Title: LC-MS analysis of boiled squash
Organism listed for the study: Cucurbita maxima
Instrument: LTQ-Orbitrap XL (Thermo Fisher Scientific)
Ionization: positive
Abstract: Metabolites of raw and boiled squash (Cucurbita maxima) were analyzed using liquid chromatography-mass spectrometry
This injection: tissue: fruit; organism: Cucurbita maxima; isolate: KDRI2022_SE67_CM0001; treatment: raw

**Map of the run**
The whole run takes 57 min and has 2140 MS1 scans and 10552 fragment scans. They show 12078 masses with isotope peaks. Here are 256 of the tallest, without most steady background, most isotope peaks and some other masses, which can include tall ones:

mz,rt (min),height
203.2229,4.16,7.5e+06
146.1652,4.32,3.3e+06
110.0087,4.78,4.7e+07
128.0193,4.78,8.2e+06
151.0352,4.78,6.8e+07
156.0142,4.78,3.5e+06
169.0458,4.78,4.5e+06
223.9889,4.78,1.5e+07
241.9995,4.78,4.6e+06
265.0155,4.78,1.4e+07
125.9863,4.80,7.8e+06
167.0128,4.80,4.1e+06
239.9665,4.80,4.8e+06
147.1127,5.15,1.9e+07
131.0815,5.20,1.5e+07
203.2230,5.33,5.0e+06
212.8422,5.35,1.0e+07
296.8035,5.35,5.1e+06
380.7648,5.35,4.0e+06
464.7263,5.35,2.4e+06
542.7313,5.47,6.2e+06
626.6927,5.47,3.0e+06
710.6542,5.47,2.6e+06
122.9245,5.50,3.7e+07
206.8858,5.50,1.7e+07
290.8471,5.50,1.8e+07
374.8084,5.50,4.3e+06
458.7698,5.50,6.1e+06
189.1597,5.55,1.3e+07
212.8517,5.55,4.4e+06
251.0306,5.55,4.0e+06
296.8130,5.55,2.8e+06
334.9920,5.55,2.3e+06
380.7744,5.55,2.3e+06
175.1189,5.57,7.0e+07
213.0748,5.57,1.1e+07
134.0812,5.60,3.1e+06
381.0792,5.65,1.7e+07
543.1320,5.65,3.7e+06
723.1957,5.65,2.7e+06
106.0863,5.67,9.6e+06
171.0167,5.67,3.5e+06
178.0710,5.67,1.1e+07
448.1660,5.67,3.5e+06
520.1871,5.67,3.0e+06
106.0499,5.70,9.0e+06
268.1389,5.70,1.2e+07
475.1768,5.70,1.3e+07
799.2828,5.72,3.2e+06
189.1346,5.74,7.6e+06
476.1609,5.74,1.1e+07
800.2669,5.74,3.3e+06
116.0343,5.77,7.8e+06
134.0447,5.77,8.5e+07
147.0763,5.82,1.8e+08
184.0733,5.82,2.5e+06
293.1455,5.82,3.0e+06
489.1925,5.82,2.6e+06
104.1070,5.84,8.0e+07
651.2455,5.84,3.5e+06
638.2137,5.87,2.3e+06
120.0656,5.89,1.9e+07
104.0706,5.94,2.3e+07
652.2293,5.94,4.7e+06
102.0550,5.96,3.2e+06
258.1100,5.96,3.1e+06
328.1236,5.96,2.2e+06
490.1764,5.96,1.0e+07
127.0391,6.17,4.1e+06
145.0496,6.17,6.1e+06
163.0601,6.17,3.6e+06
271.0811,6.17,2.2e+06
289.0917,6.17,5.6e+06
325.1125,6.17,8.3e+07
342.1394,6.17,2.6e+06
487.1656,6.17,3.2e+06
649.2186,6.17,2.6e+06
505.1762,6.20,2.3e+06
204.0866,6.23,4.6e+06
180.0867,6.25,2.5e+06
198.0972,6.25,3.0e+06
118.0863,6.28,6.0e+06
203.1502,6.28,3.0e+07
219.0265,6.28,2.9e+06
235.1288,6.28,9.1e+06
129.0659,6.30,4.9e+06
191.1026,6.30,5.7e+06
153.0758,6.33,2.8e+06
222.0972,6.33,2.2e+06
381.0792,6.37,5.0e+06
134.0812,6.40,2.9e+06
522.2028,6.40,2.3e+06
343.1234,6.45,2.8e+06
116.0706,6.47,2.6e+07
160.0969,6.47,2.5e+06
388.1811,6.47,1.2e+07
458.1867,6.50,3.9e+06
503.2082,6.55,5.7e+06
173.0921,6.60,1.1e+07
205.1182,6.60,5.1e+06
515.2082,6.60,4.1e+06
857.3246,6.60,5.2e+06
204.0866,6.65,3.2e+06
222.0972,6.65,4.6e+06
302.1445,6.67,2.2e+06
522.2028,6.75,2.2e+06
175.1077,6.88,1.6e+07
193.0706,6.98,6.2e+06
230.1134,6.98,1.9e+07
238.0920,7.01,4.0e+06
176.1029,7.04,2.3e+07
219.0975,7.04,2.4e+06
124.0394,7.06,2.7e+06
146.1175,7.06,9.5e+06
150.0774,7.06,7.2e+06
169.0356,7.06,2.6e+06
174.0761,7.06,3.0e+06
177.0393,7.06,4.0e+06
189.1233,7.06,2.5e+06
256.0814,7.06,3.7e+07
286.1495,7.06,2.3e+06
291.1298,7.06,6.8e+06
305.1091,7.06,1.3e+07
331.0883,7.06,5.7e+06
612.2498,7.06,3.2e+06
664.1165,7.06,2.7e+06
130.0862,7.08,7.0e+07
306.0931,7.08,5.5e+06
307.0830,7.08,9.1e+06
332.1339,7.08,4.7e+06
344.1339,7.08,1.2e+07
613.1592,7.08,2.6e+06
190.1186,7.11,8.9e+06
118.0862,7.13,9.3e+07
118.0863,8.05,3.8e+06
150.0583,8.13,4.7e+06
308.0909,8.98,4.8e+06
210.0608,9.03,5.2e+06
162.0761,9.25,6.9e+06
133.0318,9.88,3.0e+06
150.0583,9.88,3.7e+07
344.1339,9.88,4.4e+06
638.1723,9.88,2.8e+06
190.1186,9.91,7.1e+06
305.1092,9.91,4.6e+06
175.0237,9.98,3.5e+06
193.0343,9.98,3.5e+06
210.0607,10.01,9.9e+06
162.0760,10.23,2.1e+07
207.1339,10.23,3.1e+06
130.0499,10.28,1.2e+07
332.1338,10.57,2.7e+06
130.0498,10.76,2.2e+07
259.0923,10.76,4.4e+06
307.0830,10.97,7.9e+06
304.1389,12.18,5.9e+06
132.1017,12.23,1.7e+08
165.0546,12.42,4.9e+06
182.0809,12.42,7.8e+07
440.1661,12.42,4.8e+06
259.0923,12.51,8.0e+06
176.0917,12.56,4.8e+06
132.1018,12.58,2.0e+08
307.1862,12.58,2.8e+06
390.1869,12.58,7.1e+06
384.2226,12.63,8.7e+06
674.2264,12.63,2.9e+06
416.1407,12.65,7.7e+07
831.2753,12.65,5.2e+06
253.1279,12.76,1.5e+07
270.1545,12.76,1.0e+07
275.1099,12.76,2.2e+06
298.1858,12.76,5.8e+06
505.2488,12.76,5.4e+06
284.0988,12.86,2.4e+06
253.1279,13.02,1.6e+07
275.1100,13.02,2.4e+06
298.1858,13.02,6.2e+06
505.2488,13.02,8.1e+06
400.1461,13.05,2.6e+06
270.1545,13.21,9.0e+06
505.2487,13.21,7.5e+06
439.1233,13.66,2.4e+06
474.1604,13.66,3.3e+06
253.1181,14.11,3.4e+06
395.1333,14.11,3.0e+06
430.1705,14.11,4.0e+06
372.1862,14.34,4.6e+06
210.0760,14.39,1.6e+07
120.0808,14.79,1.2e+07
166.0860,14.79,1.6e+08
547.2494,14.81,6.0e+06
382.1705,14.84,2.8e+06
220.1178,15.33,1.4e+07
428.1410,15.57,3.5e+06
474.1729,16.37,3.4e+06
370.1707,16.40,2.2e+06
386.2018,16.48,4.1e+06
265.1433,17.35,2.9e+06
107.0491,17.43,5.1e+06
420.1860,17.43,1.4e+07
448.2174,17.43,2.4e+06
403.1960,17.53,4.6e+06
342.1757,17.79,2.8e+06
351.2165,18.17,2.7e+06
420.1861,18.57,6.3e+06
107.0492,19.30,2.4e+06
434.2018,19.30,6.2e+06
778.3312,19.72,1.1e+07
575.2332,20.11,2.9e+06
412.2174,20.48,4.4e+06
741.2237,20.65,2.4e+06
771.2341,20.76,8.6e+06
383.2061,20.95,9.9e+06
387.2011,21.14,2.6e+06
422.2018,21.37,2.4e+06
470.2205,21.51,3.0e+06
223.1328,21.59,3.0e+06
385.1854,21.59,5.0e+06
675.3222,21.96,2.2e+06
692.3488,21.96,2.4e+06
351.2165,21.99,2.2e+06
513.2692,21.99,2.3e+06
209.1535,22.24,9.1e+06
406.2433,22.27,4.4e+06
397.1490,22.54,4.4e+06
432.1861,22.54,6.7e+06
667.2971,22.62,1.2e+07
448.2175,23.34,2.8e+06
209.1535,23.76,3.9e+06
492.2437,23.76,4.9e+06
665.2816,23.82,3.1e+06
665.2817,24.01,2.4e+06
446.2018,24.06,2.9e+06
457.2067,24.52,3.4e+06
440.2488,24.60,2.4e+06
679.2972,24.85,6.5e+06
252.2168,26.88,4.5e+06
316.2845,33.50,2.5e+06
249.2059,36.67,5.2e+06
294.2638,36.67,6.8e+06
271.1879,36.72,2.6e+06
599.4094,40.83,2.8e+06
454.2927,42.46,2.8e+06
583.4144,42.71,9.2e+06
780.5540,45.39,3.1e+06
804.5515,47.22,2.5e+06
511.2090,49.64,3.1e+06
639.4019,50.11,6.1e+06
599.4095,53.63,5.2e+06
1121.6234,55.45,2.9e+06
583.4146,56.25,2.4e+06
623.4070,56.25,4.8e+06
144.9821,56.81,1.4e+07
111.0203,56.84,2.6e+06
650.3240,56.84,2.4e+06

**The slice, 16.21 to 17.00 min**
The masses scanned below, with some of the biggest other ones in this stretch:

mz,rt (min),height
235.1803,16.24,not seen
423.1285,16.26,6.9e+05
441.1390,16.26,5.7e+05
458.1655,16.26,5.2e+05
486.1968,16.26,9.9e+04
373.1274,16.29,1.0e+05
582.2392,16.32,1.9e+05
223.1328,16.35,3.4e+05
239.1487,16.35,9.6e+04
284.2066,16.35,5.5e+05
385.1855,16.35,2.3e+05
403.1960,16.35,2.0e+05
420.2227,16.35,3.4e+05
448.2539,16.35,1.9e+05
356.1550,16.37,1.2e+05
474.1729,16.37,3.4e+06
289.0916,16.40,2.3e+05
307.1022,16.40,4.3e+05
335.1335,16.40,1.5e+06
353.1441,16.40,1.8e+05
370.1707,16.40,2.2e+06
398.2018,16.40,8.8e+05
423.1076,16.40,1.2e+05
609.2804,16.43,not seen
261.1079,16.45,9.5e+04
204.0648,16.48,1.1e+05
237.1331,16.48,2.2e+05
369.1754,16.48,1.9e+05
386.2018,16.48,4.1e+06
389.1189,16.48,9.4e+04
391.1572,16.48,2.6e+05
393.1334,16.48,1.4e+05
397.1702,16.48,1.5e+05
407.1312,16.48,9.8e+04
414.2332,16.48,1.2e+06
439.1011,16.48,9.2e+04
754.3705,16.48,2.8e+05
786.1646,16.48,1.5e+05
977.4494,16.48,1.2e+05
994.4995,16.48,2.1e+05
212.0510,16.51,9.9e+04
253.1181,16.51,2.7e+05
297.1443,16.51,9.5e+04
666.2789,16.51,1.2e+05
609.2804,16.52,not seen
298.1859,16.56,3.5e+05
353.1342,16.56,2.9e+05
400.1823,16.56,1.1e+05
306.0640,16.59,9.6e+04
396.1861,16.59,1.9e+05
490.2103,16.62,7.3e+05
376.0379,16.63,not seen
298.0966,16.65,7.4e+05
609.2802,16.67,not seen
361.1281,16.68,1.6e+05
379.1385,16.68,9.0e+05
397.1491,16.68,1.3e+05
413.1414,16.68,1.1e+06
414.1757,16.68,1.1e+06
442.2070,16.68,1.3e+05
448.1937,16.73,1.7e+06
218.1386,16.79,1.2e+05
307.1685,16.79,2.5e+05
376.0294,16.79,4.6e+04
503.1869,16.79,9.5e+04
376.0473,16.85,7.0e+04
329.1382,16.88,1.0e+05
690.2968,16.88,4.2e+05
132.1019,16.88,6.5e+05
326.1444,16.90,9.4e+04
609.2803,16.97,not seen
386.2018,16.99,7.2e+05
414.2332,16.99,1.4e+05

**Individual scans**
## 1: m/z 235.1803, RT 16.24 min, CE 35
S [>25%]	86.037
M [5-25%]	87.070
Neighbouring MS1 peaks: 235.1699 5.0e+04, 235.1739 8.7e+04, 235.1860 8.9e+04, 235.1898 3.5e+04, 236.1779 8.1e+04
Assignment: Best ion formula, uncertain: C14H23N2O+. Some main peaks are unassigned, so the spectrum may be mixed.

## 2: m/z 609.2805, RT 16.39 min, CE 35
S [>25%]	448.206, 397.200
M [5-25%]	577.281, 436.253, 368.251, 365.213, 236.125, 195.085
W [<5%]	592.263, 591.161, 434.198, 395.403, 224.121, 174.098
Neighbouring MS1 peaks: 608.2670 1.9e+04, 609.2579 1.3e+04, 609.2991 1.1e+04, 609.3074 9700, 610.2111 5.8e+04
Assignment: [M+H]+ of C33H40N2O9; best candidate, uncertain: Reserpine, COC(=O)C1C2CC3c4[nH]c5cc(OC)ccc5c4CCN3CC2CC(OC(=O)c2cc(OC)c(OC)c(OC)c2)C1OC. A better scan would help confirm this. Confidence 0.55.
Chance of each structure for C33H40N2O9 [M+H]+: Reserpine, COC(=O)C1C2CC3c4[nH]c5cc(OC)ccc5c4CCN3CC2CC(OC(=O)c2cc(OC)c(OC)c(OC)c2)C1OC 0.55 | Methoserpidine, COC(=O)C1C2CC3c4[nH]c5ccc(OC)cc5c4CCN3CC2CC(OC(=O)c2cc(OC)c(OC)c(OC)c2)C1OC 0.10 | none of these 0.35
Annotated peaks: 195.085 C7H15O6+ | 365.213 C24H29O3+

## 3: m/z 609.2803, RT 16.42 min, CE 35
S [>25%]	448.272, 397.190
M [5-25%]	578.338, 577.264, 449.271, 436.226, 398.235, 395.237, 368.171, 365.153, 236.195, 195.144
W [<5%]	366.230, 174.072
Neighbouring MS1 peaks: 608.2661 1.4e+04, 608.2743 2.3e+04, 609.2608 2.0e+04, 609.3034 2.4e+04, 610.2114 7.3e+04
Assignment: [M+H]+ of C33H40N2O9; best candidate, uncertain: Reserpine, COC(=O)C1C2CC3c4[nH]c5cc(OC)ccc5c4CCN3CC2CC(OC(=O)c2cc(OC)c(OC)c(OC)c2)C1OC. A better scan would help confirm this. Confidence 0.57.
Chance of each structure for C33H40N2O9 [M+H]+: Reserpine, COC(=O)C1C2CC3c4[nH]c5cc(OC)ccc5c4CCN3CC2CC(OC(=O)c2cc(OC)c(OC)c(OC)c2)C1OC 0.57 | Methoserpidine, COC(=O)C1C2CC3c4[nH]c5ccc(OC)cc5c4CCN3CC2CC(OC(=O)c2cc(OC)c(OC)c(OC)c2)C1OC 0.06 | none of these 0.37
Annotated peaks: 368.171 C18H26NO7+ | 397.190 C26H25N2O2+ | 436.226 C30H30NO2+

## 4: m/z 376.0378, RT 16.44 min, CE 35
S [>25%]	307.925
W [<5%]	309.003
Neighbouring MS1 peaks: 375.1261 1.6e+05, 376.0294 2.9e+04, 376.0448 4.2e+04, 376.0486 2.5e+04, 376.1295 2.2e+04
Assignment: Best ion formula, uncertain: C15H17Cl3N3O2+. A better scan would help confirm this. Some main peaks are unassigned, so the spectrum may be mixed.

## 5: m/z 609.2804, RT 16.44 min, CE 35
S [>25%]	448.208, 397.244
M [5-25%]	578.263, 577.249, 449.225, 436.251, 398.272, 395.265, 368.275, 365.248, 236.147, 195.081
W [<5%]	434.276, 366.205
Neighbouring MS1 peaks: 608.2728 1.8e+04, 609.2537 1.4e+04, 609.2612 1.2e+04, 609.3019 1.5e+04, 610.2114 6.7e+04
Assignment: Best ion formula, uncertain: C33H41N2O9+. A better scan would help confirm this. Confidence 0.87.
Annotated peaks: 195.081 C14H11O+ | 236.147 C10H22NO5+ | 365.248 C25H33O2+

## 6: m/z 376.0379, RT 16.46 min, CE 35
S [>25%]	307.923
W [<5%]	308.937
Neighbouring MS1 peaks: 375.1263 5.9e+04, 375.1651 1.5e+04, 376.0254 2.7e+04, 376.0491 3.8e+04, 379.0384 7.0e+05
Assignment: Best ion formula, uncertain: C15H17Cl3N3O2+. A better scan would help confirm this. Some main peaks are unassigned, so the spectrum may be mixed.

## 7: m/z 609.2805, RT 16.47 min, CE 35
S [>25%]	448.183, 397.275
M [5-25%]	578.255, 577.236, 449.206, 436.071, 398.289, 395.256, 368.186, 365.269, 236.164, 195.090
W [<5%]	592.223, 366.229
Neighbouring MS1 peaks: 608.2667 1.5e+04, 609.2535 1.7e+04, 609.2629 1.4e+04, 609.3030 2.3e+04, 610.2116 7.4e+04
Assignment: [M+H]+ of C33H40N2O9; best candidate, uncertain: Reserpine, COC(=O)C1C2CC3c4[nH]c5cc(OC)ccc5c4CCN3CC2CC(OC(=O)c2cc(OC)c(OC)c(OC)c2)C1OC. A better scan would help confirm this. Confidence 0.51.
Chance of each structure for C33H40N2O9 [M+H]+: Reserpine, COC(=O)C1C2CC3c4[nH]c5cc(OC)ccc5c4CCN3CC2CC(OC(=O)c2cc(OC)c(OC)c(OC)c2)C1OC 0.51 | Methoserpidine, COC(=O)C1C2CC3c4[nH]c5ccc(OC)cc5c4CCN3CC2CC(OC(=O)c2cc(OC)c(OC)c(OC)c2)C1OC 0.17 | COC(=O)C1=C(OC)C(OC(=O)c2cc(OC)c(OC)c(OC)c2)CC2CN3CCC4c5ccc(OC)cc5NC4C3CC12 0.03 | none of these 0.29
Annotated peaks: 236.164 C14H22NO2+ | 366.229 C20H32NO5+ | 368.186 C22H26NO4+ | 397.275 C26H37O3+ | 449.206 C26H29N2O5+

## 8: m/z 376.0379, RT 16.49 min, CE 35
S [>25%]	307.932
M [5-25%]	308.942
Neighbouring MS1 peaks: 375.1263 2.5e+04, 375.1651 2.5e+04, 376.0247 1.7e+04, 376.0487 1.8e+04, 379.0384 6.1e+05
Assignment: Best ion formula, uncertain: C15H17Cl3N3O2+. A better scan would help confirm this. Some main peaks are unassigned, so the spectrum may be mixed.

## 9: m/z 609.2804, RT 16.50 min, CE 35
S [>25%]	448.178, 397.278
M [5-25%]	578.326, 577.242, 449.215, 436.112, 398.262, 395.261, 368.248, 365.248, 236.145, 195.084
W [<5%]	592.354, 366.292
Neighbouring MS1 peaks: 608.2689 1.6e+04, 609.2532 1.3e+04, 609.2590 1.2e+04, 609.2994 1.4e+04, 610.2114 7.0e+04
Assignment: [M+H]+ of C33H40N2O9; best candidate, uncertain: Reserpine, COC(=O)C1C2CC3c4[nH]c5cc(OC)ccc5c4CCN3CC2CC(OC(=O)c2cc(OC)c(OC)c(OC)c2)C1OC. A better scan would help confirm this. Confidence 0.51.
Chance of each structure for C33H40N2O9 [M+H]+: Reserpine, COC(=O)C1C2CC3c4[nH]c5cc(OC)ccc5c4CCN3CC2CC(OC(=O)c2cc(OC)c(OC)c(OC)c2)C1OC 0.51 | Methoserpidine, COC(=O)C1C2CC3c4[nH]c5ccc(OC)cc5c4CCN3CC2CC(OC(=O)c2cc(OC)c(OC)c(OC)c2)C1OC 0.15 | COC(=O)C1=C(OC)C(OC(=O)c2cc(OC)c(OC)c(OC)c2)CC2CN3CCC4c5ccc(OC)cc5NC4C3CC12 0.03 | none of these 0.31
Annotated peaks: 236.145 C17H18N+ | 365.248 C25H33O2+ | 448.178 C26H26NO6+

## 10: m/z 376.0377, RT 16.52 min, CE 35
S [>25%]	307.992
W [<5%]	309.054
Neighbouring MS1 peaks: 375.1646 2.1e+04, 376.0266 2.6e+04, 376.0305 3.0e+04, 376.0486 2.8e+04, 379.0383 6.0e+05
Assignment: Best ion formula, uncertain: C15H17Cl3N3O2+. A better scan would help confirm this. Some main peaks are unassigned, so the spectrum may be mixed.

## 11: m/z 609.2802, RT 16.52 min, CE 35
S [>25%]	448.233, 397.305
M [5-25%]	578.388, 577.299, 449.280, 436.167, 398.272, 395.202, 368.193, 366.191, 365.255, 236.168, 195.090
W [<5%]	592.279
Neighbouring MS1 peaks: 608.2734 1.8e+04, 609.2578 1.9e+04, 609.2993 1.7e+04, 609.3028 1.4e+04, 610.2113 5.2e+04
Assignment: [M+H]+ of C33H40N2O9; a weak lead is Reserpine, COC(=O)C1C2CC3c4[nH]c5cc(OC)ccc5c4CCN3CC2CC(OC(=O)c2cc(OC)c(OC)c(OC)c2)C1OC or something close to it. A better scan would help confirm this. Confidence 0.62.
Chance of each structure for C33H40N2O9 [M+H]+: Reserpine, COC(=O)C1C2CC3c4[nH]c5cc(OC)ccc5c4CCN3CC2CC(OC(=O)c2cc(OC)c(OC)c(OC)c2)C1OC 0.20 | Methoserpidine, COC(=O)C1C2CC3c4[nH]c5ccc(OC)cc5c4CCN3CC2CC(OC(=O)c2cc(OC)c(OC)c(OC)c2)C1OC 0.06 | none of these 0.74
Annotated peaks: 195.090 C13H11N2+ | 366.191 C19H28NO6+ | 368.193 C15H30NO9+ | 448.233 C24H34NO7+ | 449.280 C28H37N2O3+

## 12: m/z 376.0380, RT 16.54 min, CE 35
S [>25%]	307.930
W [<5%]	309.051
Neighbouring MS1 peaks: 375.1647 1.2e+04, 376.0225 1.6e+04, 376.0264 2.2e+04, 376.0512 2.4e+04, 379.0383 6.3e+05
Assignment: Best ion formula, uncertain: C15H17Cl3N3O2+. A better scan would help confirm this. Some main peaks are unassigned, so the spectrum may be mixed.

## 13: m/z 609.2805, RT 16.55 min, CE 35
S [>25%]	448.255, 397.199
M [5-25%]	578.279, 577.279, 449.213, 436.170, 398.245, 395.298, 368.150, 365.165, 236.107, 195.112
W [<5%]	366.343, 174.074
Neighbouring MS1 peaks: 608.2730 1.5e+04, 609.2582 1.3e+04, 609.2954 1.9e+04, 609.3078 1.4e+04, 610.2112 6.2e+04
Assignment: [M+H]+ of C33H40N2O9; best candidate, uncertain: Reserpine, COC(=O)C1C2CC3c4[nH]c5cc(OC)ccc5c4CCN3CC2CC(OC(=O)c2cc(OC)c(OC)c(OC)c2)C1OC. A better scan would help confirm this. Confidence 0.54.
Chance of each structure for C33H40N2O9 [M+H]+: Reserpine, COC(=O)C1C2CC3c4[nH]c5cc(OC)ccc5c4CCN3CC2CC(OC(=O)c2cc(OC)c(OC)c(OC)c2)C1OC 0.54 | Methoserpidine, COC(=O)C1C2CC3c4[nH]c5ccc(OC)cc5c4CCN3CC2CC(OC(=O)c2cc(OC)c(OC)c(OC)c2)C1OC 0.22 | none of these 0.24
Annotated peaks: 195.112 C10H15N2O2+ | 236.107 C16H14NO+ | 368.150 C21H22NO5+

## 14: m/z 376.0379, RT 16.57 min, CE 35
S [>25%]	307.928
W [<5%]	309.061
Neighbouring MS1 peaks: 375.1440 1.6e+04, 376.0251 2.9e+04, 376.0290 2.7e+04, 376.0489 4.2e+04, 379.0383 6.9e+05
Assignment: Best ion formula, uncertain: C15H17Cl3N3O2+. A better scan would help confirm this. Some main peaks are unassigned, so the spectrum may be mixed.

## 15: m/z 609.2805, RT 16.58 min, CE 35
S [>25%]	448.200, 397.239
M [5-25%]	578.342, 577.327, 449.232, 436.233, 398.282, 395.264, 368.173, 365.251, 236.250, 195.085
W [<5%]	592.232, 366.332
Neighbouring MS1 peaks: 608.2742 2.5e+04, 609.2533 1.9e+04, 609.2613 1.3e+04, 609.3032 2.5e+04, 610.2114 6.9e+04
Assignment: [M+H]+ of C33H40N2O9; best candidate, uncertain: Reserpine, COC(=O)C1C2CC3c4[nH]c5cc(OC)ccc5c4CCN3CC2CC(OC(=O)c2cc(OC)c(OC)c(OC)c2)C1OC. A better scan would help confirm this. Confidence 0.50.
Chance of each structure for C33H40N2O9 [M+H]+: Reserpine, COC(=O)C1C2CC3c4[nH]c5cc(OC)ccc5c4CCN3CC2CC(OC(=O)c2cc(OC)c(OC)c(OC)c2)C1OC 0.50 | Methoserpidine, COC(=O)C1C2CC3c4[nH]c5ccc(OC)cc5c4CCN3CC2CC(OC(=O)c2cc(OC)c(OC)c(OC)c2)C1OC 0.11 | none of these 0.39
Annotated peaks: 195.085 C7H15O6+ | 368.173 C18H26NO7+ | 397.239 C25H33O4+ | 398.282 C29H36N+ | 436.233 C23H34NO7+

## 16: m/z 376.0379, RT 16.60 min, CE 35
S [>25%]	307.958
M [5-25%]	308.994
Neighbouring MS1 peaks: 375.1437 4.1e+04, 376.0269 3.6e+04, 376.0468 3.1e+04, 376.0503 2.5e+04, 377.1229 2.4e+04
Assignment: Best ion formula, uncertain: C15H17Cl3N3O2+. A better scan would help confirm this. Some main peaks are unassigned, so the spectrum may be mixed.

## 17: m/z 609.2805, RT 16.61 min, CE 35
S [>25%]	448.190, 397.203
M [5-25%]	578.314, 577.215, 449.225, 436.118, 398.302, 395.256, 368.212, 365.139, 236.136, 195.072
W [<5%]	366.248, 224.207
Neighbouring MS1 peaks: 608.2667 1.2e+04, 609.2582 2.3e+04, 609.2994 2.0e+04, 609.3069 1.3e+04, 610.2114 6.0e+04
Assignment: [M+H]+ of C33H40N2O9; best candidate, uncertain: Reserpine, COC(=O)C1C2CC3c4[nH]c5cc(OC)ccc5c4CCN3CC2CC(OC(=O)c2cc(OC)c(OC)c(OC)c2)C1OC. A better scan would help confirm this. Confidence 0.56.
Chance of each structure for C33H40N2O9 [M+H]+: Reserpine, COC(=O)C1C2CC3c4[nH]c5cc(OC)ccc5c4CCN3CC2CC(OC(=O)c2cc(OC)c(OC)c(OC)c2)C1OC 0.56 | Methoserpidine, COC(=O)C1C2CC3c4[nH]c5ccc(OC)cc5c4CCN3CC2CC(OC(=O)c2cc(OC)c(OC)c(OC)c2)C1OC 0.22 | none of these 0.22
Annotated peaks: 365.139 C22H21O5+ | 448.190 C30H26NO3+

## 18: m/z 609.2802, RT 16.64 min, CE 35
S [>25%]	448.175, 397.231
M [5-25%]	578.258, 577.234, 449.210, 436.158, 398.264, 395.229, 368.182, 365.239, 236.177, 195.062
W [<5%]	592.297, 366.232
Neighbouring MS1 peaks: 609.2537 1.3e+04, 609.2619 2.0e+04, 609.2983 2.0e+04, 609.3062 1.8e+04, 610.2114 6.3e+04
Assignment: Best ion formula, uncertain: C33H41N2O9+. A better scan would help confirm this. Confidence 0.83.
Annotated peaks: 195.062 C5H11N2O6+ | 436.158 C21H26NO9+ | 448.175 C26H26NO6+

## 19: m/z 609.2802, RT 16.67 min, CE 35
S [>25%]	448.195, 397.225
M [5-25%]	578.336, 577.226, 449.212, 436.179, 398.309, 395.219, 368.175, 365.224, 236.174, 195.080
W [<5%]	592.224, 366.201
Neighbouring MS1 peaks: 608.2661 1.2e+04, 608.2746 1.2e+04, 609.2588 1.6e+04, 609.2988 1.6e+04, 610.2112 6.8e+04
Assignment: [M+H]+ of C33H40N2O9; best candidate, uncertain: Reserpine, COC(=O)C1C2CC3c4[nH]c5cc(OC)ccc5c4CCN3CC2CC(OC(=O)c2cc(OC)c(OC)c(OC)c2)C1OC. A better scan would help confirm this. Confidence 0.52.
Chance of each structure for C33H40N2O9 [M+H]+: Reserpine, COC(=O)C1C2CC3c4[nH]c5cc(OC)ccc5c4CCN3CC2CC(OC(=O)c2cc(OC)c(OC)c(OC)c2)C1OC 0.52 | Methoserpidine, COC(=O)C1C2CC3c4[nH]c5ccc(OC)cc5c4CCN3CC2CC(OC(=O)c2cc(OC)c(OC)c(OC)c2)C1OC 0.16 | none of these 0.32
Annotated peaks: 195.080 C14H11O+ | 436.179 C25H26NO6+ | 448.195 C23H30NO8+ | 449.212 C31H29O3+

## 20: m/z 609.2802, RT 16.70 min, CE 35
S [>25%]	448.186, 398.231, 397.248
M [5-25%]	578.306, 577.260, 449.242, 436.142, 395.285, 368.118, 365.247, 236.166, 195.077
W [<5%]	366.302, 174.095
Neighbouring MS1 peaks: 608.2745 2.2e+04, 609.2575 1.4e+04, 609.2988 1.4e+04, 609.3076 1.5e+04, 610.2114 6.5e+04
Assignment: Likely Reserpine, COC(=O)C1C2CC3c4[nH]c5cc(OC)ccc5c4CCN3CC2CC(OC(=O)c2cc(OC)c(OC)c(OC)c2)C1OC or a close isomer (C33H40N2O9, [M+H]+). A better scan would help confirm this. Confidence 0.72.
Chance of each structure for C33H40N2O9 [M+H]+: Reserpine, COC(=O)C1C2CC3c4[nH]c5cc(OC)ccc5c4CCN3CC2CC(OC(=O)c2cc(OC)c(OC)c(OC)c2)C1OC 0.40 | Methoserpidine, COC(=O)C1C2CC3c4[nH]c5ccc(OC)cc5c4CCN3CC2CC(OC(=O)c2cc(OC)c(OC)c(OC)c2)C1OC 0.11 | none of these 0.49
Annotated peaks: 195.077 C9H11N2O3+ | 236.166 C14H22NO2+ | 365.247 C25H33O2+ | 397.248 C24H33N2O3+ | 398.231 C24H32NO4+ | 436.142 C24H22NO7+ | 449.242 C27H33N2O4+ | 577.260 C32H37N2O8+ loss of CH4O

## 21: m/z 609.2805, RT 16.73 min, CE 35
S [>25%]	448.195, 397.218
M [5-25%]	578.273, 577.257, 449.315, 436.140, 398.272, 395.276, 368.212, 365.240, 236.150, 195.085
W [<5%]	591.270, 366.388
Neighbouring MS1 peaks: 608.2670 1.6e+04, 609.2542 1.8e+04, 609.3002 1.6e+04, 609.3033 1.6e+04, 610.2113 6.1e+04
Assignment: Ion formula C33H41N2O9+; adduct and structure open. Confidence 1.00.
Annotated peaks: 195.085 C7H15O6+ | 236.150 C10H22NO5+ | 436.140 C24H22NO7+ | 577.257 C32H37N2O8+ loss of CH4O

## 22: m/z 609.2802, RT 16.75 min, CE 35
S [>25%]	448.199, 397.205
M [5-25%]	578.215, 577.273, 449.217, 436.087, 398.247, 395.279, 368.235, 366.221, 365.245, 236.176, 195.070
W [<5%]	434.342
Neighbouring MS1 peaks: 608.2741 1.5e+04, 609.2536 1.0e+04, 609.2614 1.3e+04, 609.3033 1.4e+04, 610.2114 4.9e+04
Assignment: [M+H]+ of C33H40N2O9; best candidate, uncertain: Reserpine, COC(=O)C1C2CC3c4[nH]c5cc(OC)ccc5c4CCN3CC2CC(OC(=O)c2cc(OC)c(OC)c(OC)c2)C1OC. Confidence 0.56.
Chance of each structure for C33H40N2O9 [M+H]+: Reserpine, COC(=O)C1C2CC3c4[nH]c5cc(OC)ccc5c4CCN3CC2CC(OC(=O)c2cc(OC)c(OC)c(OC)c2)C1OC 0.56 | Methoserpidine, COC(=O)C1C2CC3c4[nH]c5ccc(OC)cc5c4CCN3CC2CC(OC(=O)c2cc(OC)c(OC)c(OC)c2)C1OC 0.20 | none of these 0.24
Annotated peaks: 366.221 C27H28N+ | 368.235 C27H30N+ | 398.247 C28H32NO+ | 448.199 C23H30NO8+ | 449.217 C24H33O8+

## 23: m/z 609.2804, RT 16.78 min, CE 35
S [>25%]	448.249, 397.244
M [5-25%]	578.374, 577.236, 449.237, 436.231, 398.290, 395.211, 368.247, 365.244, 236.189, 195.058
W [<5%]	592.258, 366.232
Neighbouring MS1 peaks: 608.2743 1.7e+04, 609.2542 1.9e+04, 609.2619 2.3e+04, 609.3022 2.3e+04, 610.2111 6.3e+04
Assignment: Ion formula C33H41N2O9+; adduct and structure open. A better scan would help confirm this. Confidence 0.95.
Annotated peaks: 395.211 C27H27N2O+ | 448.249 C28H34NO4+

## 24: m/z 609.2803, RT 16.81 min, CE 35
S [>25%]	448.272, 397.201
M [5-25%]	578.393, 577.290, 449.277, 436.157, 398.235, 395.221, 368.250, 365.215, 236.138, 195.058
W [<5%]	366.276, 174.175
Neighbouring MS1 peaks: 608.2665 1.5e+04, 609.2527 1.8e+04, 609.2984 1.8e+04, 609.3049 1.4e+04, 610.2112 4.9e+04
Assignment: [M+H]+ of C33H40N2O9; best candidate, uncertain: Reserpine, COC(=O)C1C2CC3c4[nH]c5cc(OC)ccc5c4CCN3CC2CC(OC(=O)c2cc(OC)c(OC)c(OC)c2)C1OC. A better scan would help confirm this. Confidence 0.55.
Chance of each structure for C33H40N2O9 [M+H]+: Reserpine, COC(=O)C1C2CC3c4[nH]c5cc(OC)ccc5c4CCN3CC2CC(OC(=O)c2cc(OC)c(OC)c(OC)c2)C1OC 0.55 | Methoserpidine, COC(=O)C1C2CC3c4[nH]c5ccc(OC)cc5c4CCN3CC2CC(OC(=O)c2cc(OC)c(OC)c(OC)c2)C1OC 0.21 | COC(=O)C1C2CC3c4[nH]c5cc(CO)ccc5c4CCN3CC2CC(OC(=O)c2cc(OC)c(OC)c(OC)c2)C1OC 0.04 | COC(=O)C1C(OC)C(OC(=O)c2cc(OC)c(OC)c(OC)c2)CC2CCN3CCc4c([nH]c5cc(OC)ccc45)C3C21 0.03 | none of these 0.17
Annotated peaks: 365.215 C17H33O8+ | 436.157 C21H26NO9+

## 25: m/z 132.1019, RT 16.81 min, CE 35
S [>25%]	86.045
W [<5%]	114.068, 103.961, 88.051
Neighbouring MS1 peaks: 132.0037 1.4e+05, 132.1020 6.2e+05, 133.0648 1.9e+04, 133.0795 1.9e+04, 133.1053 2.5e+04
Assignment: Best ion formula, uncertain: C6H14NO2+. Some main peaks are unassigned, so the spectrum may be mixed.

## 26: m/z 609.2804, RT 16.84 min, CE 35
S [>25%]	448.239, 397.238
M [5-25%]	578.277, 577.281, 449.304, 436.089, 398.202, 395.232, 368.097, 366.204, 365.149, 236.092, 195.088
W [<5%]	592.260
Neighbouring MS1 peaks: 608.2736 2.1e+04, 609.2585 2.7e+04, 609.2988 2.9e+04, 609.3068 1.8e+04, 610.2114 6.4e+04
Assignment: [M+H]+ of C33H40N2O9; best candidate, uncertain: Reserpine, COC(=O)C1C2CC3c4[nH]c5cc(OC)ccc5c4CCN3CC2CC(OC(=O)c2cc(OC)c(OC)c(OC)c2)C1OC. A better scan would help confirm this. Confidence 0.50.
Chance of each structure for C33H40N2O9 [M+H]+: Reserpine, COC(=O)C1C2CC3c4[nH]c5cc(OC)ccc5c4CCN3CC2CC(OC(=O)c2cc(OC)c(OC)c(OC)c2)C1OC 0.50 | Methoserpidine, COC(=O)C1C2CC3c4[nH]c5ccc(OC)cc5c4CCN3CC2CC(OC(=O)c2cc(OC)c(OC)c(OC)c2)C1OC 0.11 | none of these 0.39
Annotated peaks: 236.092 C12H14NO4+ | 365.149 C21H21N2O4+ | 366.204 C23H28NO3+ | 368.097 C16H18NO9+ | 395.232 C24H31N2O3+ | 397.238 C25H33O4+ | 449.304 C30H41O3+ | 592.260 C33H38NO9+ loss of NH3

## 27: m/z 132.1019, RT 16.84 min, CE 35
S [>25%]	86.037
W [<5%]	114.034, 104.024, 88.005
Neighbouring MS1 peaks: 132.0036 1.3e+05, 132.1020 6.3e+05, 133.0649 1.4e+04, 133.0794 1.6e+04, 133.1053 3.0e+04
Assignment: Best ion formula, uncertain: C6H14NO2+. Confidence 0.89.

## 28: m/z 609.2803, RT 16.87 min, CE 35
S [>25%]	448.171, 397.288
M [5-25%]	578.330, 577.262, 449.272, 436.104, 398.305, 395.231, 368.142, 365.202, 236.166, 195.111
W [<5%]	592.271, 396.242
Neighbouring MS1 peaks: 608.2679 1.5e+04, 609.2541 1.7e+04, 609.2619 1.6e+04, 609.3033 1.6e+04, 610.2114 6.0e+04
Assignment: [M+H]+ of C33H40N2O9; best candidate, uncertain: Reserpine, COC(=O)C1C2CC3c4[nH]c5cc(OC)ccc5c4CCN3CC2CC(OC(=O)c2cc(OC)c(OC)c(OC)c2)C1OC. A better scan would help confirm this. Confidence 0.51.
Chance of each structure for C33H40N2O9 [M+H]+: Reserpine, COC(=O)C1C2CC3c4[nH]c5cc(OC)ccc5c4CCN3CC2CC(OC(=O)c2cc(OC)c(OC)c(OC)c2)C1OC 0.51 | Methoserpidine, COC(=O)C1C2CC3c4[nH]c5ccc(OC)cc5c4CCN3CC2CC(OC(=O)c2cc(OC)c(OC)c(OC)c2)C1OC 0.23 | none of these 0.26
Annotated peaks: 236.166 C14H22NO2+ | 365.202 C26H25N2+ | 436.104 C23H18NO8+

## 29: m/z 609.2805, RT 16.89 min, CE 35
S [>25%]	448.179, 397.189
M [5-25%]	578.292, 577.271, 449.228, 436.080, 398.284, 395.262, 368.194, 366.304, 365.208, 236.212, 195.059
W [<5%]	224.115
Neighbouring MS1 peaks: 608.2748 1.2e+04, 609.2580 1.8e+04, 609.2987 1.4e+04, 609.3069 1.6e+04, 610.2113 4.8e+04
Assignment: [M+H]+ of C33H40N2O9; best candidate, uncertain: Reserpine, COC(=O)C1C2CC3c4[nH]c5cc(OC)ccc5c4CCN3CC2CC(OC(=O)c2cc(OC)c(OC)c(OC)c2)C1OC. A better scan would help confirm this. Confidence 0.51.
Chance of each structure for C33H40N2O9 [M+H]+: Reserpine, COC(=O)C1C2CC3c4[nH]c5cc(OC)ccc5c4CCN3CC2CC(OC(=O)c2cc(OC)c(OC)c(OC)c2)C1OC 0.51 | Methoserpidine, COC(=O)C1C2CC3c4[nH]c5ccc(OC)cc5c4CCN3CC2CC(OC(=O)c2cc(OC)c(OC)c(OC)c2)C1OC 0.23 | none of these 0.26
Annotated peaks: 398.284 C29H36N+ | 448.179 C26H26NO6+

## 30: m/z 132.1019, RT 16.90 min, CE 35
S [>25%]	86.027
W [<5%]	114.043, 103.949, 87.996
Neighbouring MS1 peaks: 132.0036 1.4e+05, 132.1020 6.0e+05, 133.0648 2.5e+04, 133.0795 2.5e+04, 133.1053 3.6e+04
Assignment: Best ion formula, uncertain: C6H14NO2+. Some main peaks are unassigned, so the spectrum may be mixed.

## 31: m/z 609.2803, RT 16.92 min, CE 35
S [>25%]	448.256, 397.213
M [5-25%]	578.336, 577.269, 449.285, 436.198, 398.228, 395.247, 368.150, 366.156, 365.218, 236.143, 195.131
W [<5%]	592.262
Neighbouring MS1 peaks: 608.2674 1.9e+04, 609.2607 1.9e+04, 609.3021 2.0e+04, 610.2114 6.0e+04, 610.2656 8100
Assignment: [M+H]+ of C33H40N2O9; best candidate, uncertain: Reserpine, COC(=O)C1C2CC3c4[nH]c5cc(OC)ccc5c4CCN3CC2CC(OC(=O)c2cc(OC)c(OC)c(OC)c2)C1OC.

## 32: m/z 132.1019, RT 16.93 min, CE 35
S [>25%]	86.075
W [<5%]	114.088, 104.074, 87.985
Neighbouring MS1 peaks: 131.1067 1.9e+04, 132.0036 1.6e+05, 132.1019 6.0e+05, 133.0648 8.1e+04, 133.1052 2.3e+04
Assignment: Best ion formula, uncertain: C6H14NO2+. Some main peaks are unassigned, so the spectrum may be mixed.

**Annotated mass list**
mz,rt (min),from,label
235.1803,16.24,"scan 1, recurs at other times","tentatively C14H23N2O+ (the spectrum may be mixed) (not in the survey scan, so doubtful) (perhaps background, or a peak's tail)"
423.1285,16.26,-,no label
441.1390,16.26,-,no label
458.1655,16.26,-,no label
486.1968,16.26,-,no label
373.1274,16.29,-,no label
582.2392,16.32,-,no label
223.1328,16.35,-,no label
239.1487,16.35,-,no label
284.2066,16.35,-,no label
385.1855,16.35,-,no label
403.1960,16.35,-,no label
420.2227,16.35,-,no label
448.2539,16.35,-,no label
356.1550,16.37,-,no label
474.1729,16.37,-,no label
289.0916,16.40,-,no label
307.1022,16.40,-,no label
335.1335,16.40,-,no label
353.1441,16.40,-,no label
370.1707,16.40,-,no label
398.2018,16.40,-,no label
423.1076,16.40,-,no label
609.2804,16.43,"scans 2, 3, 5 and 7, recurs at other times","tentatively Reserpine, C33H40N2O9 [M+H]+, often an added standard (not in the survey scan, so doubtful) (perhaps background, or a peak's tail)"
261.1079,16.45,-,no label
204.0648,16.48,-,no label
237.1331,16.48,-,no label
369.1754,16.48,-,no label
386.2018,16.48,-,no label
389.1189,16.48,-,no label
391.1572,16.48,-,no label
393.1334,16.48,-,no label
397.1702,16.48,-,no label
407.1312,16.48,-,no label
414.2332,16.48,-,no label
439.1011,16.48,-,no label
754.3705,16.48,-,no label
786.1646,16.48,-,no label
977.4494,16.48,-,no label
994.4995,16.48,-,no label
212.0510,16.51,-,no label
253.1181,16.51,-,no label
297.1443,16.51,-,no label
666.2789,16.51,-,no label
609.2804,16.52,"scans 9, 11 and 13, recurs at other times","tentatively Reserpine, C33H40N2O9 [M+H]+, often an added standard (not in the survey scan, so doubtful) (perhaps background, or a peak's tail)"
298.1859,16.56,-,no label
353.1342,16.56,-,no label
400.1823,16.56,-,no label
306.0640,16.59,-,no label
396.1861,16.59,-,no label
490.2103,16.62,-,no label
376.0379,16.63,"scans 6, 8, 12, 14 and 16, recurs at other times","tentatively C15H17Cl3N3O2+ (the spectrum may be mixed) (not in the survey scan, so doubtful) (perhaps background, or a peak's tail)"
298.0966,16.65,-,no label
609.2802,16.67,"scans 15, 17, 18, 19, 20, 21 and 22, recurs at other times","likely Reserpine or an isomer, C33H40N2O9 [M+H]+, often an added standard (not in the survey scan, so doubtful) (perhaps background, or a peak's tail)"
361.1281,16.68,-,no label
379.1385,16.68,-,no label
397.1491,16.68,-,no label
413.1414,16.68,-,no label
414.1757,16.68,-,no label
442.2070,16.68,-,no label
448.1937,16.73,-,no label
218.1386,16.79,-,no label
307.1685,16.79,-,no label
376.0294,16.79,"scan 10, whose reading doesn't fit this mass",no label
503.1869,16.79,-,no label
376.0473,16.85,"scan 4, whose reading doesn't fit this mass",no label
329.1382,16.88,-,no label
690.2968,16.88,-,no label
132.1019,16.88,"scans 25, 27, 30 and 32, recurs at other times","tentatively C6H14NO2+ (the spectrum may be mixed) (perhaps background, or a peak's tail)"
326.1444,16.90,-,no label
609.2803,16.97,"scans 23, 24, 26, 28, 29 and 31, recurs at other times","tentatively Reserpine, C33H40N2O9 [M+H]+, often an added standard (not in the survey scan, so doubtful) (perhaps background, or a peak's tail)"
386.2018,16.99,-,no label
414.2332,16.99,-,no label